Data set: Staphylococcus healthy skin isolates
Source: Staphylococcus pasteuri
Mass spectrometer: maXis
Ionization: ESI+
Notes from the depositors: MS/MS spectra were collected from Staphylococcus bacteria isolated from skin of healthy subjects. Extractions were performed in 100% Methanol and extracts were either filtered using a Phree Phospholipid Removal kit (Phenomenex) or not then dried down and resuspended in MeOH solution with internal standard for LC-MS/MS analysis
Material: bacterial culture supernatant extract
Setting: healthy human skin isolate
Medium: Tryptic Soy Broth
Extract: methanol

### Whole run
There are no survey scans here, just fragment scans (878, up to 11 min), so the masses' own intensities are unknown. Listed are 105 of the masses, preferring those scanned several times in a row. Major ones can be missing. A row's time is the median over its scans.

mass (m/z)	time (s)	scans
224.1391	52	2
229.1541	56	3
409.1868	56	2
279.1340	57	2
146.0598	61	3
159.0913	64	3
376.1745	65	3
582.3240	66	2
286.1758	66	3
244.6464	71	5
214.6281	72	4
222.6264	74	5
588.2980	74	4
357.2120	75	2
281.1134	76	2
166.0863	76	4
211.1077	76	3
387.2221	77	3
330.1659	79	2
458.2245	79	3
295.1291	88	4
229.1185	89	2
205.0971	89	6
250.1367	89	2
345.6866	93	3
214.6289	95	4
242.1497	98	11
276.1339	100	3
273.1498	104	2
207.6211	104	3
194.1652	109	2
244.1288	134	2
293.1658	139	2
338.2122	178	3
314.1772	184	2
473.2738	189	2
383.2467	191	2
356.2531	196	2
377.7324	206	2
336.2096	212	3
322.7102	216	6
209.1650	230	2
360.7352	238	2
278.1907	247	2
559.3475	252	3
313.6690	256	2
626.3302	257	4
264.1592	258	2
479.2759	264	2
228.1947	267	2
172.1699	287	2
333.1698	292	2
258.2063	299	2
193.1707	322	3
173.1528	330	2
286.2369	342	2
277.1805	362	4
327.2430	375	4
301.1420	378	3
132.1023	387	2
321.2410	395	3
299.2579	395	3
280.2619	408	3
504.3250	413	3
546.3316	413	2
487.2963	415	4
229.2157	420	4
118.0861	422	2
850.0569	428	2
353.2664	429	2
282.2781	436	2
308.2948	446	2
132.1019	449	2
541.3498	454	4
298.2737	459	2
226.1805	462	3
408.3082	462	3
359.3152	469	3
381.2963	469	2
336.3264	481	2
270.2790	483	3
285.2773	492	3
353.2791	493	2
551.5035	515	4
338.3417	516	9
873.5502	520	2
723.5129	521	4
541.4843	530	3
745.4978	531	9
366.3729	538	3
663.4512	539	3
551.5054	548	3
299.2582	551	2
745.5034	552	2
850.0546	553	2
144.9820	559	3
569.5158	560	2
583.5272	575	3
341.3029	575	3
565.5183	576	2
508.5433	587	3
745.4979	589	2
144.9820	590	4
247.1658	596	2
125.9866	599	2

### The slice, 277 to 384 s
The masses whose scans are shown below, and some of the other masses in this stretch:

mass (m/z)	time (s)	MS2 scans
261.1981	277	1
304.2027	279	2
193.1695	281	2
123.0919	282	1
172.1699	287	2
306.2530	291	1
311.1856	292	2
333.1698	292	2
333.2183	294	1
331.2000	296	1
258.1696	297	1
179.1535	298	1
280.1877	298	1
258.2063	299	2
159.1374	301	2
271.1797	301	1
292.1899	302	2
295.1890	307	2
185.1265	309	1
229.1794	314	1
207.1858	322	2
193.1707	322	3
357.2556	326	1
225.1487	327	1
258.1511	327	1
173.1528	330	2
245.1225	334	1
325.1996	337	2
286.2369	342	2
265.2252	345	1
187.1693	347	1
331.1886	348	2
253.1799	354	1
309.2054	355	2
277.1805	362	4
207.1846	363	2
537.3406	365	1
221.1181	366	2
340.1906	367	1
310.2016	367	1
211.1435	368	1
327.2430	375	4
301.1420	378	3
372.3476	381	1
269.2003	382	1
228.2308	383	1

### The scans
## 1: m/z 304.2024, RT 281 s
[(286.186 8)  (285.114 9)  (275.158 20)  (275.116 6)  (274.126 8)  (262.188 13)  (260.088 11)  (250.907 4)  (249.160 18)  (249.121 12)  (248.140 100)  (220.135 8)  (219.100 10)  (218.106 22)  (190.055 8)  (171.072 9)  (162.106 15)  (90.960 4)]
Losses from the precursor: C4H8 to 248.140. Tentative formulas, best first: C15H31NO3P+ 0.43; C17H26N3O2+ 0.18.

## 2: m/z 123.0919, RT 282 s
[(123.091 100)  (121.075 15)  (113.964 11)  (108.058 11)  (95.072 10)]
Likely formula C7H10N2 ([M+H]+, ion C7H11N2+).

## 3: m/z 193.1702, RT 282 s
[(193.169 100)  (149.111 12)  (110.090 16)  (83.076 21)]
Tentative composition C12H21N2+. This scan alone may not settle the call.

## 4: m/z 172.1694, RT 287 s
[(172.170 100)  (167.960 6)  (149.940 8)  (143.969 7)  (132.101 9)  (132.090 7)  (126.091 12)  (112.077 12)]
Tentative composition C10H22NO+.

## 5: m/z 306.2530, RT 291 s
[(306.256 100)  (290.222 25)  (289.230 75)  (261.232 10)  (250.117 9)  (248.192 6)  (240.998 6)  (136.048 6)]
Formula C18H31N3O ([M+H]+), rings plus double bonds: 5. No structure assigned.
Annotated peaks: 306.256 = C18H32N3O+ (precursor); 290.222 = C17H28N3O+ (CH4 lost); 289.230 = C18H29N2O+ (NH3 lost); 261.232 = C17H29N2+ (CH3NO lost)

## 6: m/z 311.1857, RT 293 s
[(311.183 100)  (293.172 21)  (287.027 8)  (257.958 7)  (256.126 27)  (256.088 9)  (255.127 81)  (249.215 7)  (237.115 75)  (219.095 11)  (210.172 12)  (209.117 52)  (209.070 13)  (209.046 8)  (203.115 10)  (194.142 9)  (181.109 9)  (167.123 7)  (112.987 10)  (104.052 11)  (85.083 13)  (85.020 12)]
Tentative composition C17H27O5+. This scan alone may not settle the call. Some main peaks are unassigned, so the spectrum may be mixed.

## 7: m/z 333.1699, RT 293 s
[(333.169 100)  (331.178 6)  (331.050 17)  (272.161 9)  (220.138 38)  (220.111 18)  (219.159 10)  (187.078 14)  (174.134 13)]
Tentative composition C17H26NaO5+. This ion alone may not settle the call.

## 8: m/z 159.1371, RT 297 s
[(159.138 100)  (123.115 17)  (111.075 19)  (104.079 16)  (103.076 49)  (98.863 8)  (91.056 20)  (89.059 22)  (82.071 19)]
Likely formula C9H18O2 ([M+H]+, ion C9H19O2+). (p = 0.73).
Annotated peaks: 159.138 = C9H19O2+ (precursor); 123.115 = C9H15+ (2 H2O lost); 103.076 = C5H11O2+ (C4H8 lost)
Chance of each structure for C9H18O2 [M+H]+: 1-methoxyoctan-2-one, CCCCCCC(=O)COC (0.20); Methyl n-octanoate, CCCCCCCC(=O)OC (0.11); Butyl isovalerate, CCCCOC(=O)CC(C)C (0.06); Butyl valerate, CCCCOC(=O)CCCC (0.06); none of these (0.57)

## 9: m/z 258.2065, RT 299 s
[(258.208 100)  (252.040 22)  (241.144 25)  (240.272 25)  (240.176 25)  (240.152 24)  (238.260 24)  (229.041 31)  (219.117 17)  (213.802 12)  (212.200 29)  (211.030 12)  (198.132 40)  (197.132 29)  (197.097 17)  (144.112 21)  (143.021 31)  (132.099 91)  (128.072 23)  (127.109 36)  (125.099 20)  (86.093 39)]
Likely formula C14H27NO3 ([M+H]+, ion C14H28NO3+). Some main peaks are unassigned, so the spectrum may be mixed.

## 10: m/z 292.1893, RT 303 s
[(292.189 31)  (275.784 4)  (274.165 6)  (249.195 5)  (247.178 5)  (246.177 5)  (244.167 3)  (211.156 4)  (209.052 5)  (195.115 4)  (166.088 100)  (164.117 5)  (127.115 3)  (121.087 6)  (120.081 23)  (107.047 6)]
[M+H]+ of C17H25NO3; best candidate, uncertain: Phe-C8:0, CCCCCCCC(=O)NC(Cc1ccccc1)C(=O)O. (p = 0.52).
Annotated peaks: 292.189 = C17H26NO3+ (precursor); 166.088 = C9H12NO2+; 120.081 = C8H10N+
Chance of each structure for C17H25NO3 [M+H]+: Phe-C8:0, CCCCCCCC(=O)NC(Cc1ccccc1)C(=O)O (0.52); none of these (0.48)

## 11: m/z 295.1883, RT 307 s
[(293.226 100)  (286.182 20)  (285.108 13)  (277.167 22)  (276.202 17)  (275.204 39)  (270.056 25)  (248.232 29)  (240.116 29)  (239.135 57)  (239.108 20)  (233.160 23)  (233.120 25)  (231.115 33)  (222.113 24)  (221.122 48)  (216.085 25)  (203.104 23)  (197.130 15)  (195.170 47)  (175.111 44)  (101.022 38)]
Composition C17H27O4+; not identified further. This scan alone may not settle the call. Some main peaks are unassigned, so the spectrum may be mixed.

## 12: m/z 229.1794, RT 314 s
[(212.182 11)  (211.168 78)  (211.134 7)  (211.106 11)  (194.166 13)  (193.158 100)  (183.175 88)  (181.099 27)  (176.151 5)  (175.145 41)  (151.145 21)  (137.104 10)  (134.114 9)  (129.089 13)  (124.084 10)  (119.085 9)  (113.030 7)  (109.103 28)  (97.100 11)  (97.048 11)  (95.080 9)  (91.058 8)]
Composition C13H25O3+; not identified further. (p = 0.97).
Annotated peaks: 211.168 = C13H23O2+ (H2O lost); 193.158 = C13H21O+ (2 H2O lost); 183.175 = C12H23O+ (CH2O2 lost); 119.085 = C9H11+; 97.100 = C7H13+

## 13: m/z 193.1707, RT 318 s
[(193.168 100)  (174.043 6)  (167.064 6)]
Tentative composition C12H21N2+. This scan alone may not settle the call.

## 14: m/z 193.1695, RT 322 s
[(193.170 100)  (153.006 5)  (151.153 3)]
Tentative composition C12H21N2+. This scan alone may not settle the call.

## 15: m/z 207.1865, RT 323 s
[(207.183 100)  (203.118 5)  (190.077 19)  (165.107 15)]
Tentative composition C13H23N2+. This scan alone may not settle the call.

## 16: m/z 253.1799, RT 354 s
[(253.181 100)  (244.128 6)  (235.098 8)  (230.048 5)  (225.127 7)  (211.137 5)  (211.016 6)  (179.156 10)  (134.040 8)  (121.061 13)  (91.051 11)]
Tentative composition C15H25O3+. This ion alone may not settle the call.

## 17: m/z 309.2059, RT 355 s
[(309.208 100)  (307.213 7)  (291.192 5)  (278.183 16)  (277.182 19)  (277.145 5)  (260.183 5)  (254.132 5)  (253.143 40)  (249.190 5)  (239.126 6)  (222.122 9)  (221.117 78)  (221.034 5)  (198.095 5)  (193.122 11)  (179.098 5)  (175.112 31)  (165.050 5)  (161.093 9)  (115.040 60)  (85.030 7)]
Tentative composition C18H29O4+. (p = 0.58).
Annotated peaks: 309.208 = C18H29O4+ (precursor); 291.192 = C18H27O3+ (H2O lost); 277.182 = C17H25O3+ (CH4O lost); 253.143 = C14H21O4+ (C4H8 lost); 239.126 = C13H19O4+ (C5H10 lost); 221.117 = C13H17O3+ (C5H12O lost); 193.122 = C12H17O2+; 175.112 = C12H15O+; 115.040 = C5H7O3+; 85.030 = C4H5O2+
Chance of each structure for C18H28O4 [M+H]+: methyl 2,4-dibutoxy-5-ethylbenzoate, CCCCOc1cc(OCCCC)c(C(=O)OC)cc1CC (0.14); COCOc1c(C)c2c(c(C)c1CCCO)OC(C)(C)CC2 (0.05); none of these (0.81)

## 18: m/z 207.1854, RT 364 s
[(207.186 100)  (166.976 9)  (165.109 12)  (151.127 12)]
Tentative composition C13H23N2+.

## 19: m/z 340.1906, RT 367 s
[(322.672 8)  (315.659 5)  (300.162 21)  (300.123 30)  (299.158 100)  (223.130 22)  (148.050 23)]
Tentative composition C21H26NO3+. Some main peaks are unassigned, so the spectrum may be mixed.

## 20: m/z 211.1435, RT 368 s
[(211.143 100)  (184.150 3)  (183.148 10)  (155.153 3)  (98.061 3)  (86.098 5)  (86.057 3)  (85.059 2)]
Composition C11H19N2O2+; not identified further. (p = 0.97).
Annotated peaks: 211.143 = C11H19N2O2+ (precursor); 183.148 = C10H19N2O+ (CO lost); 155.153 = C9H19N2+ (C2O2 lost); 98.061 = C5H8NO+; 86.098 = C5H12N+
Chance of each structure for C11H18N2O2 [M+H]+: Cyclo(proline-leucine), CC(C)CC1NC(=O)C2CCCN2C1=O (0.12); CCCCC1NC(=O)C2CCCN2C1=O (0.06); none of these (0.82)

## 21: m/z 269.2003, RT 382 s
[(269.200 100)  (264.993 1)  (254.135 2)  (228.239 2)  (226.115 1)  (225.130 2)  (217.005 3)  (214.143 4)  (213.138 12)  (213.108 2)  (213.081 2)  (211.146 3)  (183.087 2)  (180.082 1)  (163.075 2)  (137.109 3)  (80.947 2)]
Losses from the precursor: C4H8 to 213.138. Fragments with one fitting formula: 137.109 C8H13N2+.

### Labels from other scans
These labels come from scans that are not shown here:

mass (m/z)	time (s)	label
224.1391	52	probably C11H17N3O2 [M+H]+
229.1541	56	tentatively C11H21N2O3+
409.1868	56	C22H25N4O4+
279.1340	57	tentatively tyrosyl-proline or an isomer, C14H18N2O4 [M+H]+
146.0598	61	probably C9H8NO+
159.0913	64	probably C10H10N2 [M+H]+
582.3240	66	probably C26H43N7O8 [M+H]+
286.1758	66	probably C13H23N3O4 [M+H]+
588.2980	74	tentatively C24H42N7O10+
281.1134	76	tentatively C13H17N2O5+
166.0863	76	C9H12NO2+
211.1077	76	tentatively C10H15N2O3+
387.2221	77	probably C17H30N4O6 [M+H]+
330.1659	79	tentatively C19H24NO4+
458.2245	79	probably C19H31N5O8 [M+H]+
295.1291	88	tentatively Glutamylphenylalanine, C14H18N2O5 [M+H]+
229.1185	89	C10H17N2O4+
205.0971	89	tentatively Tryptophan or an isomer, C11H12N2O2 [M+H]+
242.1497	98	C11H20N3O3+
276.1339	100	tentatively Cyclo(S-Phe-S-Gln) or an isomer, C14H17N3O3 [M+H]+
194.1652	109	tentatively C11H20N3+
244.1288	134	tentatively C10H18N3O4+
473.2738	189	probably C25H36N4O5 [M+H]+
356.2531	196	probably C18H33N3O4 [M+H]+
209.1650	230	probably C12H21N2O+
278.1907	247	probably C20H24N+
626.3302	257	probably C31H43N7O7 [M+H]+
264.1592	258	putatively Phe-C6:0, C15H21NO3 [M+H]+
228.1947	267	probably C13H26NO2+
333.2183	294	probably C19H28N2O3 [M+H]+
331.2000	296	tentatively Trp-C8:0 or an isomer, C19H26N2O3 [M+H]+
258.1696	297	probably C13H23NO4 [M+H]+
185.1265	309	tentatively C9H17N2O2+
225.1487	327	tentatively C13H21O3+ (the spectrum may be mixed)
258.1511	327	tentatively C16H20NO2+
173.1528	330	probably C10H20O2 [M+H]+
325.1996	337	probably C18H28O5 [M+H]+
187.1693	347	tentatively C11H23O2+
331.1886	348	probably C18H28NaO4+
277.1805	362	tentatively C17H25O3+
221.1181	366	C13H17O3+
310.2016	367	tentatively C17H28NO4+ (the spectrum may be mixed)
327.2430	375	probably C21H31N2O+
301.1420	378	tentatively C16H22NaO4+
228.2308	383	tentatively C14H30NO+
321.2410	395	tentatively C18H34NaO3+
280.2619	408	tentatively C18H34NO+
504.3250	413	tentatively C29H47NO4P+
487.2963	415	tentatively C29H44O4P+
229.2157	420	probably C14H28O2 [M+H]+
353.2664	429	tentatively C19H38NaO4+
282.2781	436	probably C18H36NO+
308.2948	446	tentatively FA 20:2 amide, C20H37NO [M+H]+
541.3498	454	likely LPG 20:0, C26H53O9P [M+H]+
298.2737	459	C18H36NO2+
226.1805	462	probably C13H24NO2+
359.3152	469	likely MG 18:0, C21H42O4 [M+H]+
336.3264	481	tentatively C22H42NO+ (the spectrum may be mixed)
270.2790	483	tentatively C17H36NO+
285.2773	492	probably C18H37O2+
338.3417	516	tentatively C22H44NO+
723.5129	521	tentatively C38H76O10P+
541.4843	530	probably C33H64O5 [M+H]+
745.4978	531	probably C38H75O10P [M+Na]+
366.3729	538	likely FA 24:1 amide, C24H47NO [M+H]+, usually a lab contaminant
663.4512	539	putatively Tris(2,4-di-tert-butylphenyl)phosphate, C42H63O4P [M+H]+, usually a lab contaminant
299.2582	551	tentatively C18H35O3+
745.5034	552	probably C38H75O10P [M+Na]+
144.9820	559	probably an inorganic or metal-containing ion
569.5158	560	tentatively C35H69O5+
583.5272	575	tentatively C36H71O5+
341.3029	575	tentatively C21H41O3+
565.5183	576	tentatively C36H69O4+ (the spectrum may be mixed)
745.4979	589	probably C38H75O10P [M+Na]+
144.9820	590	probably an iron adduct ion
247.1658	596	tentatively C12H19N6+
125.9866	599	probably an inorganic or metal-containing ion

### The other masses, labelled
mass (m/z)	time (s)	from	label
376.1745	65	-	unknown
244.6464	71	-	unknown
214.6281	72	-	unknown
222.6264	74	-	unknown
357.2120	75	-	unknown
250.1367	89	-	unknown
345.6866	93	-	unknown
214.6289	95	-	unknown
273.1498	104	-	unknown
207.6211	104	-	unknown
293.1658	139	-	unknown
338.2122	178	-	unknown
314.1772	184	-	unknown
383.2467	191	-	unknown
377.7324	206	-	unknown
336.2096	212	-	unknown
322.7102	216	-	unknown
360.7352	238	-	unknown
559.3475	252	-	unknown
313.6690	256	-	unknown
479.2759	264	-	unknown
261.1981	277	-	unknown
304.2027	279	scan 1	unknown
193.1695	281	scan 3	tentatively C12H21N2+
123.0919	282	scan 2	probably C7H10N2 [M+H]+
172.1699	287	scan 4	tentatively C10H22NO+
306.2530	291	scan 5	probably C18H31N3O [M+H]+
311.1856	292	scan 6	tentatively C17H27O5+ (the spectrum may be mixed)
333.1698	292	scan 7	tentatively C17H26NaO5+
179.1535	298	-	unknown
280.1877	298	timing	probably [M+Na]+ of the molecule that gives 258.2063 (C14H27NO3)
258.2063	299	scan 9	probably C14H27NO3 [M+H]+ (the spectrum may be mixed)
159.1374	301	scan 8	probably C9H18O2 [M+H]+
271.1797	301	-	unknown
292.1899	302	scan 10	tentatively Phe-C8:0, C17H25NO3 [M+H]+
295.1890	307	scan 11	probably C17H27O4+ (the spectrum may be mixed)
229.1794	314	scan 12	C13H25O3+
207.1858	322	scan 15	tentatively C13H23N2+
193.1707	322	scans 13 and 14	tentatively C12H21N2+
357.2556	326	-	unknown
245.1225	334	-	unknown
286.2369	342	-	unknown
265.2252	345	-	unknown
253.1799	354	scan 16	tentatively C15H25O3+
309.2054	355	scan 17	tentatively C18H29O4+
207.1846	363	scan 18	tentatively C13H23N2+
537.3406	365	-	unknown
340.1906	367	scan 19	tentatively C21H26NO3+ (the spectrum may be mixed)
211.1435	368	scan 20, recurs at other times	C11H19N2O2+ (perhaps background, or a peak's tail)
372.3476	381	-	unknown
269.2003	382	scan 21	unknown
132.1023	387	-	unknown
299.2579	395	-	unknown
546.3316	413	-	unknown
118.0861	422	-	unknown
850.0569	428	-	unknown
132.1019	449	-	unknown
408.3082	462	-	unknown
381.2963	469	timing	probably [M+Na]+ of the molecule that gives 359.3152 (likely MG 18:0)
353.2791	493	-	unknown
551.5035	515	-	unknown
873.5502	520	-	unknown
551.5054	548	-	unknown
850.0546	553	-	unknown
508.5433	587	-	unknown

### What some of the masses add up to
- At 299 s, 2 masses probably come from one molecule, C14H27NO3: 258.2063 [M+H]+ and 280.1877 [M+Na]+.
- At 469 s, 2 masses probably come from one molecule, likely MG 18:0 (C21H42O4): 359.3152 [M+H]+ and 381.2963 [M+Na]+.